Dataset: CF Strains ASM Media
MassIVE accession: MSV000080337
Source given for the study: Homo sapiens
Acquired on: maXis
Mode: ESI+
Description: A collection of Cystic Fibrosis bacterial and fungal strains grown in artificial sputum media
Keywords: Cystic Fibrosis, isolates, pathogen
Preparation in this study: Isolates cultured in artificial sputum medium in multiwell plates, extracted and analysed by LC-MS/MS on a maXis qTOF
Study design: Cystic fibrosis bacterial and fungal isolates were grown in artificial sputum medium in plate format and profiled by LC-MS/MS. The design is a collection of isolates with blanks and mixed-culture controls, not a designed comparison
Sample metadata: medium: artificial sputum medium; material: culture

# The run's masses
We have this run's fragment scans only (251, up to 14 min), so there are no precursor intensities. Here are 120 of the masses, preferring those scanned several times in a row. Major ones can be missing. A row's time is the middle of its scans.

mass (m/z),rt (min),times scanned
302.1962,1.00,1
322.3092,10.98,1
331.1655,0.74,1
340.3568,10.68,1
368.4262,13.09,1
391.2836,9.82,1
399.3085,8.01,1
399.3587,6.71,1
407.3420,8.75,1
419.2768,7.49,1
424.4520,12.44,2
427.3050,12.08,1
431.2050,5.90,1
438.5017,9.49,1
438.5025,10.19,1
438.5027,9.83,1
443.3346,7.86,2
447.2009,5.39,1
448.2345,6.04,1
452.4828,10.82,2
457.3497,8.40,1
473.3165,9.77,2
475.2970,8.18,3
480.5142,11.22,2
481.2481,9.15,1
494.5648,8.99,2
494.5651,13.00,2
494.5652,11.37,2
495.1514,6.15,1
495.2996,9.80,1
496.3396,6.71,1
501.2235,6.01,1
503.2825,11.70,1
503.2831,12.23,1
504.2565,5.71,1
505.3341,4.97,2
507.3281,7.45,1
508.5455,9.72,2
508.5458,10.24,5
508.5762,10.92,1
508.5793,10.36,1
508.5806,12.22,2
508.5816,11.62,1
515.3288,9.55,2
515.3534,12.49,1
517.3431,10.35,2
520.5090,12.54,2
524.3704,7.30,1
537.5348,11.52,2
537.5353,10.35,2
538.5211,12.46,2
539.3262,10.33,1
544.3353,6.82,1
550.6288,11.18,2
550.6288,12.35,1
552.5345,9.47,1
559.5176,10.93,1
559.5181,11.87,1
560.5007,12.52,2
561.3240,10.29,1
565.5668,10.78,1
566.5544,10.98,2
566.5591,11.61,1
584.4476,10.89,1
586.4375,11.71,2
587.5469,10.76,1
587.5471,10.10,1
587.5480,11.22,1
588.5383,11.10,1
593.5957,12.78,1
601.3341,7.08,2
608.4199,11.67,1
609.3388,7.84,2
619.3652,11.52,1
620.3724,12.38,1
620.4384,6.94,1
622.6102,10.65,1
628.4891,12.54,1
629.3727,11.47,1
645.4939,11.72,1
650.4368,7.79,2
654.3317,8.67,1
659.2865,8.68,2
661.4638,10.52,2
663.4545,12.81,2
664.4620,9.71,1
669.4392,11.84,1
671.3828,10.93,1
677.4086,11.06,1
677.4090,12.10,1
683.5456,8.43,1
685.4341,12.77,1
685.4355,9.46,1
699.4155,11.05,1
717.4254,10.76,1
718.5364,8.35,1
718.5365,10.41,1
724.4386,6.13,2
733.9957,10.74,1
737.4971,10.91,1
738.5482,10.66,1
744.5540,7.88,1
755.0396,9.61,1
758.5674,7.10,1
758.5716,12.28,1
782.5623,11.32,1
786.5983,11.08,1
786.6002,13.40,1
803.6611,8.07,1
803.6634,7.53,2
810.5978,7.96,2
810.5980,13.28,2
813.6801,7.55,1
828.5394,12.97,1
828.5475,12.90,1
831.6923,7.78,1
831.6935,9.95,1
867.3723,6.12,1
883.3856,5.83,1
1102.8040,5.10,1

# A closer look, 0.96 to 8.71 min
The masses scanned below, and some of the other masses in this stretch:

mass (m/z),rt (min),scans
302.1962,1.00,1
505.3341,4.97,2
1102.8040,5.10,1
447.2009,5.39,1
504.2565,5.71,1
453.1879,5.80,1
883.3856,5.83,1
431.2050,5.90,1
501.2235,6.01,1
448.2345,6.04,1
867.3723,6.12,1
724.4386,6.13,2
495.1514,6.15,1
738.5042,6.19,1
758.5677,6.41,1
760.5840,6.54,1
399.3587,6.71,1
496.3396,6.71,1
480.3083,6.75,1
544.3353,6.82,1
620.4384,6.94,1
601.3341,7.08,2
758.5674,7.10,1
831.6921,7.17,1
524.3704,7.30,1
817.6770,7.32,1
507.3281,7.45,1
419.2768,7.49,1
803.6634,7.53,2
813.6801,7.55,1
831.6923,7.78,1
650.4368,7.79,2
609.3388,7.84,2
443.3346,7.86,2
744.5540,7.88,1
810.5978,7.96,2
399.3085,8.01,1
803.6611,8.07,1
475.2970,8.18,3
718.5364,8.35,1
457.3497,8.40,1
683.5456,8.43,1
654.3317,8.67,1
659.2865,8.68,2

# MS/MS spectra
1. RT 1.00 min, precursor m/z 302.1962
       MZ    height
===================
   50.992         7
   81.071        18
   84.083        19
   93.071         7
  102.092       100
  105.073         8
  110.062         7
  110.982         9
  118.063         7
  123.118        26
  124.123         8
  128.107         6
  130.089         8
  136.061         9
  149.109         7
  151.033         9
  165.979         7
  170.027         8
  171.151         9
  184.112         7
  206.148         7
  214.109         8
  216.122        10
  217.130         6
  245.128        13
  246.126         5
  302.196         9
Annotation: Best ion formula, uncertain: C15H28NO5+. (p = 0.59).
Fragment ions:
m/z 302.196 C15H28NO5+ precursor
m/z 216.122 C10H18NO4+ (C5H10O lost)
m/z 184.112 C13H14N+
m/z 136.061 C4H10NO4+ (C11H18O lost)
m/z 128.107 C7H14NO+ (C8H14O4 lost)
m/z 123.118 C9H15+ (C6H13NO5 lost)
m/z 102.092 C5H12NO+
m/z 93.071 C7H9+
m/z 81.071 C6H9+

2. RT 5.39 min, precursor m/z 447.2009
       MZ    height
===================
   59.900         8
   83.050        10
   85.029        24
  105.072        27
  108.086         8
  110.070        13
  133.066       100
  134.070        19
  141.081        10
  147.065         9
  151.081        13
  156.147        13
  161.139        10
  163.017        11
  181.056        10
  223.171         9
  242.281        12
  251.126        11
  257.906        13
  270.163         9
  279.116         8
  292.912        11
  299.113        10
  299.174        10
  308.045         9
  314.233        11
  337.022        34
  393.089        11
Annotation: Best ion formula, uncertain: C24H31O8+. Much of the strong signal is not assigned to this ion.

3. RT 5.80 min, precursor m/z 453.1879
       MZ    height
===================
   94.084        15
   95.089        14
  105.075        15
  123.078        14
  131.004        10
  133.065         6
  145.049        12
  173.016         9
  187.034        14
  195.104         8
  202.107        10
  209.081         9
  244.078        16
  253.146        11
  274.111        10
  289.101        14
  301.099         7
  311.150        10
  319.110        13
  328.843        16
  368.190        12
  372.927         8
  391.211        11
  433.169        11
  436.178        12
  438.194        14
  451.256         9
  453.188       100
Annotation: Best ion formula, uncertain: C24H30NaO7+. Another ion of the same compound would help confirm this.

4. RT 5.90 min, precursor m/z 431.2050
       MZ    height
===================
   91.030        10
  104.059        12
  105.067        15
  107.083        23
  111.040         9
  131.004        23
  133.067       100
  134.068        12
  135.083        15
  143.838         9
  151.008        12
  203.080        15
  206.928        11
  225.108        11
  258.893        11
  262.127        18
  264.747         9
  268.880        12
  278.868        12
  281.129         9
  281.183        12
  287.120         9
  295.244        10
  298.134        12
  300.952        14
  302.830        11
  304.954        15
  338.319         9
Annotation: Best ion formula, uncertain: C24H31O7+. A better scan would help confirm this. Much of the strong signal is not assigned to this ion.

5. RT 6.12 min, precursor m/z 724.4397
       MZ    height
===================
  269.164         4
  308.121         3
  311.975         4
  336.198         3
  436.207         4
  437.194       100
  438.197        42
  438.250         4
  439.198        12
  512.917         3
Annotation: Ranked ion formulas (unconfirmed): C35H67NO12P+, score 0.22.

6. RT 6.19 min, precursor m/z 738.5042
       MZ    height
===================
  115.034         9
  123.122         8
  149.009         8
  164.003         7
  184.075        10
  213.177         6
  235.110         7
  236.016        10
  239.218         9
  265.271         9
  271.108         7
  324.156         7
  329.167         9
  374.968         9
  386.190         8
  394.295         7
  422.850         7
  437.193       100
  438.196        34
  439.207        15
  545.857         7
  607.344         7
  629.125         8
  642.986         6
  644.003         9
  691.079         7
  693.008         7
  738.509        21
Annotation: A weak lead: PE 34:2, C39H74NO8P, [M+Na]+. (p = 0.58).
Fragment ions:
m/z 738.509 C39H74NNaO8P+ precursor
m/z 184.075 C12H10NO+

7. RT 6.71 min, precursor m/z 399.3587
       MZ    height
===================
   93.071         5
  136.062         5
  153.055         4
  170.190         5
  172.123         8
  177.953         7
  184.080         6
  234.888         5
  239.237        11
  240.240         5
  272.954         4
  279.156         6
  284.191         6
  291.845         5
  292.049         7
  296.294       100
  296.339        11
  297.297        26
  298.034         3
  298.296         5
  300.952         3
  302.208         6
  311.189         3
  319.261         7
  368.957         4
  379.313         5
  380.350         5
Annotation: Ion C23H47N2O3+, likely [M+H]+ of C23H46N2O3; structure open. (p = 0.89).
Fragment ions:
m/z 296.294 C19H38NO+ (C4H9NO2 lost)
m/z 239.237 C16H31O+ (C7H16N2O2 lost)
m/z 170.190 C11H24N+
m/z 153.055 C8H9O3+
m/z 93.071 C7H9+
Possible structures for C23H46N2O3 [M+H]+ (probability):
pendecamaine, CCCCCCCCCCCCCCCC(=O)NCCC[N+](C)(C)CC(=O)[O-]: 0.47
not listed: 0.53

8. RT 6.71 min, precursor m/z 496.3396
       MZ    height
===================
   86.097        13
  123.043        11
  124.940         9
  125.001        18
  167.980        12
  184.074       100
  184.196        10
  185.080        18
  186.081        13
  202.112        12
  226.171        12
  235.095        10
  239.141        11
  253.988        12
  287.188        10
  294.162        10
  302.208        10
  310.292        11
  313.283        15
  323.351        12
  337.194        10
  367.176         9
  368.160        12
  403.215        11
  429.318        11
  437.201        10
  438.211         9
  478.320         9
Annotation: Best ion formula, uncertain: C24H51NO7P+. (p = 0.86).
Fragment ions:
m/z 239.141 C10H24O4P+
m/z 235.095 C13H15O4+
m/z 185.080 C9H13O4+
m/z 184.074 C5H15NO4P+
m/z 125.001 C2H6O4P+
m/z 123.043 C7H7O2+
m/z 86.097 C5H12N+

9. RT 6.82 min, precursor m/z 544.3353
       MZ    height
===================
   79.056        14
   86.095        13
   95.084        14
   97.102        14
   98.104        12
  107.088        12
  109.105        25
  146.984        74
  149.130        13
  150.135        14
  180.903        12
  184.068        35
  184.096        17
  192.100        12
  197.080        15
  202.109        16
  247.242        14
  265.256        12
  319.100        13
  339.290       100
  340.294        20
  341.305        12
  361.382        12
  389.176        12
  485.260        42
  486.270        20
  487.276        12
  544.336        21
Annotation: A weak lead: LPC 18:1, C26H52NO7P, [M+Na]+. (p = 0.58).
Fragment ions:
m/z 544.336 C26H52NNaO7P+ precursor
m/z 487.276 C23H45NaO7P+ (C3H7N lost)
m/z 341.305 C21H41O3+
m/z 192.100 C9H15NNaO2+
m/z 146.984 C4H4O4P+
m/z 97.102 C7H13+
m/z 86.095 C5H12N+

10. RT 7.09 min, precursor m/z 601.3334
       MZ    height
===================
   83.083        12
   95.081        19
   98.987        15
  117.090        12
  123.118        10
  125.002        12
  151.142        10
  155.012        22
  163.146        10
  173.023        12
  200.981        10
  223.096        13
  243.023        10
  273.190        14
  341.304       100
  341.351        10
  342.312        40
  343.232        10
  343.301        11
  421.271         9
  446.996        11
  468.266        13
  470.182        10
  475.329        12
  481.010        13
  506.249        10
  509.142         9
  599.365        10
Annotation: A weak lead: LPI 18:0, C27H53O12P, [M+H]+. (p = 0.58).
Fragment ions:
m/z 475.329 C25H47O8+ (C2H7O4P lost)
m/z 421.271 C21H42O6P+ (C6H12O6 lost)
m/z 343.301 C24H39O+
m/z 341.304 C21H41O3+
m/z 223.096 C12H15O4+
m/z 200.981 C3H6O8P+
m/z 123.118 C9H15+
m/z 117.090 C6H13O2+

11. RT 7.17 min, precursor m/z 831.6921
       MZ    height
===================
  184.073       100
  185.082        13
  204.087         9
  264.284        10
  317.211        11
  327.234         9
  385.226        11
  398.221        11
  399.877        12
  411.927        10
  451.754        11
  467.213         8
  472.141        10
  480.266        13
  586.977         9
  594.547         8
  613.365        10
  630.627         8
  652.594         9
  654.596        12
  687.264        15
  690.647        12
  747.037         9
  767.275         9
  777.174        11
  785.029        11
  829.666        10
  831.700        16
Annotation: Probably SM 42:1;O3, C47H95N2O7P, as [M+H]+. A better scan would help confirm this. (p = 0.70).
Fragment ions:
m/z 831.700 C47H96N2O7P+ precursor
m/z 690.647 C41H89NO4P+ (C6H7NO3 lost)
m/z 654.596 C40H81NO3P+ (C7H15NO4 lost)
m/z 594.547 C37H72NO4+
m/z 327.234 C22H31O2+
m/z 317.211 C20H29O3+
m/z 184.073 C5H15NO4P+

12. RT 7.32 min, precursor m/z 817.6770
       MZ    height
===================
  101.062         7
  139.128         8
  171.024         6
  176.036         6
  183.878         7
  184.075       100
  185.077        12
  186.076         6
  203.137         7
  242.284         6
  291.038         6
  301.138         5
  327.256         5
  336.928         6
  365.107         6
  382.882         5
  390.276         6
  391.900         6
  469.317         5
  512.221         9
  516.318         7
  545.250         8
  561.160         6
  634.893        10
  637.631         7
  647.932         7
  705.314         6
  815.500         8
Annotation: A weak lead: PC O-38:2, C46H90NO7P, [M+NH4]+. (p = 0.58).
Fragment ions:
m/z 637.631 C45H81O+
m/z 242.284 C16H36N+
m/z 186.076 C8H12NO4+

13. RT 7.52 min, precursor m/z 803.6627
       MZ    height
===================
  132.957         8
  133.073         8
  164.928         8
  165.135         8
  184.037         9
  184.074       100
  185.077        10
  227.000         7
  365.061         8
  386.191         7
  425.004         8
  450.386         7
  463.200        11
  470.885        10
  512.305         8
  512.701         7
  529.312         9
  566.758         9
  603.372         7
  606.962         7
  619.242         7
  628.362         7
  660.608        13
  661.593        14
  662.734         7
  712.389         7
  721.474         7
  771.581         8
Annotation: Best ion formula, uncertain: C45H92N2O7P+.
Fragment ions:
m/z 660.608 C39H83NO4P+ (C6H9NO3 lost)
m/z 184.074 C5H15NO4P+
m/z 184.037 C4H11NO5P+

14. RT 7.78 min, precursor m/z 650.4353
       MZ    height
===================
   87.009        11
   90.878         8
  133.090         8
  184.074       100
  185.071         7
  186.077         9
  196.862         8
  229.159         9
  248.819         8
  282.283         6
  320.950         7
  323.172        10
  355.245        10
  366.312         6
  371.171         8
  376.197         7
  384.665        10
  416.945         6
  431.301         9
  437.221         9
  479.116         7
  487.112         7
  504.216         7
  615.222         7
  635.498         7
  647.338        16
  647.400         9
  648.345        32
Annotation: A weak lead: PC 25:1;O, C33H64NO9P, [M+H]+. A better scan would help confirm this. (p = 0.68).
Fragment ions:
m/z 366.312 C19H45NO3P+
m/z 355.245 C20H35O5+
m/z 229.159 C16H21O+
m/z 184.074 C5H15NO4P+

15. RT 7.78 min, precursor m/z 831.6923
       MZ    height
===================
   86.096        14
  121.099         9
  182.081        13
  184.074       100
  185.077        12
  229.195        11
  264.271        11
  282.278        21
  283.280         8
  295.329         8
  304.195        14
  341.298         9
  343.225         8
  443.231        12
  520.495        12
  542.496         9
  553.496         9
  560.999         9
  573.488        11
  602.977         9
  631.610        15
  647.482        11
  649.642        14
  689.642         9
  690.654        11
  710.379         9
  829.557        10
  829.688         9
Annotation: Best ion formula, uncertain: C47H96N2O7P+.
Fragment ions:
m/z 690.654 C41H89NO4P+ (C6H7NO3 lost)
m/z 553.496 C33H65N2O4+
m/z 282.278 C18H36NO+
m/z 264.271 C18H34N+
m/z 229.195 C17H25+
m/z 182.081 C9H12NO3+
m/z 86.096 C5H12N+

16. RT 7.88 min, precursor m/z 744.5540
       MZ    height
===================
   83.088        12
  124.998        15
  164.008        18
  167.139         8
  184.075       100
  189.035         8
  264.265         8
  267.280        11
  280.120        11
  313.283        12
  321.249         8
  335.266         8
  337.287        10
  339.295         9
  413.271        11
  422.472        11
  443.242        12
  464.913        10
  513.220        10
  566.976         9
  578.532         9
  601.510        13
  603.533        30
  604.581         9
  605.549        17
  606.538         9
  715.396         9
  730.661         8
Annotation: Best ion formula, uncertain: C41H79NO8P+. (p = 0.83).
Fragment ions:
m/z 605.549 C39H73O4+ (C2H6NO4P lost)
m/z 603.533 C39H71O4+ (C2H8NO4P lost)
m/z 422.472 C29H60N+

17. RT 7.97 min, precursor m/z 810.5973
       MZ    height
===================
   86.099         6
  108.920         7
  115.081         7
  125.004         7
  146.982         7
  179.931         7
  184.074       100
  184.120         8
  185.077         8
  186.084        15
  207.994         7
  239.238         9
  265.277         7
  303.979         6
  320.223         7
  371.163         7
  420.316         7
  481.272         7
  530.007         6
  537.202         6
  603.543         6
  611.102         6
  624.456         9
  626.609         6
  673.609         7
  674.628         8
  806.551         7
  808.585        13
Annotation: Probably PC 38:4, C46H84NO8P, as [M+H]+. (p = 0.83).
Fragment ions:
m/z 626.609 C39H80NO4+ (C7H5O4P lost)
m/z 624.456 C32H67NO8P+ (C14H18 lost)
m/z 481.272 C26H42O6P+
m/z 320.223 C19H30NO3+
m/z 239.238 C16H31O+

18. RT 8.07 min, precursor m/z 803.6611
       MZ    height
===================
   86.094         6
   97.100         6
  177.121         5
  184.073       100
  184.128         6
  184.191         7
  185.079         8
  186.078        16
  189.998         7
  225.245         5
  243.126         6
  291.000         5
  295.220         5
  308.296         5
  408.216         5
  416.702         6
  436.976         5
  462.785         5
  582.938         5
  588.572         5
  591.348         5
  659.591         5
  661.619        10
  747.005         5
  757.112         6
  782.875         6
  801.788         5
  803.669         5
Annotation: Best ion formula, uncertain: C45H92N2O7P+.
Fragment ions:
m/z 803.669 C45H92N2O7P+ precursor
m/z 588.572 C39H74NO2+
m/z 308.296 C20H38NO+
m/z 184.073 C5H15NO4P+
m/z 97.100 C7H13+

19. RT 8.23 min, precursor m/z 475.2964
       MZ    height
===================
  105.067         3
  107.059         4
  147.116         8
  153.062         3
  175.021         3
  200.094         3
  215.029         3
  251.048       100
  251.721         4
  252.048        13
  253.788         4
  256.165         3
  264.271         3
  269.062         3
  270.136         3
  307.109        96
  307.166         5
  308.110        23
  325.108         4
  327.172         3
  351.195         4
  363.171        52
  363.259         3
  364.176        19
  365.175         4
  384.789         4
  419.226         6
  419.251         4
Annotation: Best ion formula, uncertain: C28H44O4P+. A better scan would help confirm this. (p = 0.85).
Fragment ions:
m/z 363.171 C20H28O4P+ (C8H16 lost)
m/z 307.109 C16H20O4P+ (C12H24 lost)
m/z 147.116 C11H15+
Possible structures for C28H43O4P [M+H]+ (probability):
CC(C)(C)CC(C)(C)c1ccc(OP(=O)(O)Oc2ccc(C(C)(C)CC(C)(C)C)cc2)cc1: 0.15
bis(4-tert-butylphenyl) 2-ethylhexyl phosphate, CCCCC(CC)COP(=O)(Oc1ccc(C(C)(C)C)cc1)Oc1ccc(C(C)(C)C)cc1: 0.13
not listed: 0.72

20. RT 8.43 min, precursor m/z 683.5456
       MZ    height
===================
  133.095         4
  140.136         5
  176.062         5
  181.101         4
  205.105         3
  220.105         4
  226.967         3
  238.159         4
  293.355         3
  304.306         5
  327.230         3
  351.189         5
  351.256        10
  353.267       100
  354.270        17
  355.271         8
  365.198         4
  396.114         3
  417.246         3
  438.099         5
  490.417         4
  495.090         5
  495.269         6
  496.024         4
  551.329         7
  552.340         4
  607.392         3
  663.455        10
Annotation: Composition C38H76NaO8+; not identified further. A better scan would help confirm this. (p = 0.91).
Fragment ions:
m/z 351.256 C21H35O4+
m/z 181.101 C14H13+

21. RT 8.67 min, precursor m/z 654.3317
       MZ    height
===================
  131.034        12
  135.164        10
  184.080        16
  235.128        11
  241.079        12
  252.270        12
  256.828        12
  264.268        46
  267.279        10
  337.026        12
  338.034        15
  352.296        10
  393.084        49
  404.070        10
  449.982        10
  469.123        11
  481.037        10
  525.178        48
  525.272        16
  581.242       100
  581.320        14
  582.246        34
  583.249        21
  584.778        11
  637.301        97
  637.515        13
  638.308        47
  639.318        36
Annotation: Best ion formula, uncertain: C33H54NO8P2+. The call may need more than this one scan. (p = 0.68).
Fragment ions:
m/z 637.301 C33H51O8P2+ (NH3 lost)
m/z 581.242 C29H43O8P2+ (C4H11N lost)
m/z 525.178 C25H35O8P2+ (C8H19N lost)
m/z 393.084 C15H23O8P2+
m/z 352.296 C18H43NO3P+
m/z 338.034 C14H14NO5P2+
m/z 264.268 C18H34N+
m/z 252.270 C17H34N+
m/z 131.034 C5H7O4+

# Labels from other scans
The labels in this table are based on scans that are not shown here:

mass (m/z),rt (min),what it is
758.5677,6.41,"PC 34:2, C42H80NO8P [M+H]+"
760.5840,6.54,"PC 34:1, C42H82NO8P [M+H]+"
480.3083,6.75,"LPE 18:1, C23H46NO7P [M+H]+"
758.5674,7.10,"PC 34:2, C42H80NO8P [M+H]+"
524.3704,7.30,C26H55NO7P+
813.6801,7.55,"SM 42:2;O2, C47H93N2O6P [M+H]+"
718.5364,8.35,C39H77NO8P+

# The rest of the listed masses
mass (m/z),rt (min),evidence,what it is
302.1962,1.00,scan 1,tentatively C15H28NO5+
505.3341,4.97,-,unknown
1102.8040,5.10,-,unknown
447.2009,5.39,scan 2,tentatively C24H31O8+ (the spectrum may be mixed)
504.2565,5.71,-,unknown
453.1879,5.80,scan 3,tentatively C24H30NaO7+
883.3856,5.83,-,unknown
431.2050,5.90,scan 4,tentatively C24H31O7+ (the spectrum may be mixed)
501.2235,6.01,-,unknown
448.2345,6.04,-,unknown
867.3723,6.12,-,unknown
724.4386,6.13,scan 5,unknown
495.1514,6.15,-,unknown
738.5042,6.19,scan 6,"tentatively PE 34:2, C39H74NO8P [M+Na]+"
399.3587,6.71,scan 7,probably C23H46N2O3 [M+H]+
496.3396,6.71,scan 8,tentatively C24H51NO7P+
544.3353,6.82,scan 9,"tentatively LPC 18:1, C26H52NO7P [M+Na]+"
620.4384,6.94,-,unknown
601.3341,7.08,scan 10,"tentatively LPI 18:0, C27H53O12P [M+H]+"
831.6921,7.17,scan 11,"likely SM 42:1;O3, C47H95N2O7P [M+H]+"
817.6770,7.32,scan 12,"tentatively PC O-38:2, C46H90NO7P [M+NH4]+"
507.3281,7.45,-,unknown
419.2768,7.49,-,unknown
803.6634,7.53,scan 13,tentatively C45H92N2O7P+
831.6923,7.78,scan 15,tentatively C47H96N2O7P+
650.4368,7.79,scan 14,"tentatively PC 25:1;O, C33H64NO9P [M+H]+"
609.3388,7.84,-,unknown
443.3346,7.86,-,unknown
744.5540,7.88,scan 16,tentatively C41H79NO8P+
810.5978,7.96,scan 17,"likely PC 38:4, C46H84NO8P [M+H]+"
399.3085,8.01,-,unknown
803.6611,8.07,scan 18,tentatively C45H92N2O7P+
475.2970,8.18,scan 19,tentatively C28H44O4P+
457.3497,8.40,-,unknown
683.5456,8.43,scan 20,probably C38H76NaO8+
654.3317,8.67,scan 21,tentatively C33H54NO8P2+
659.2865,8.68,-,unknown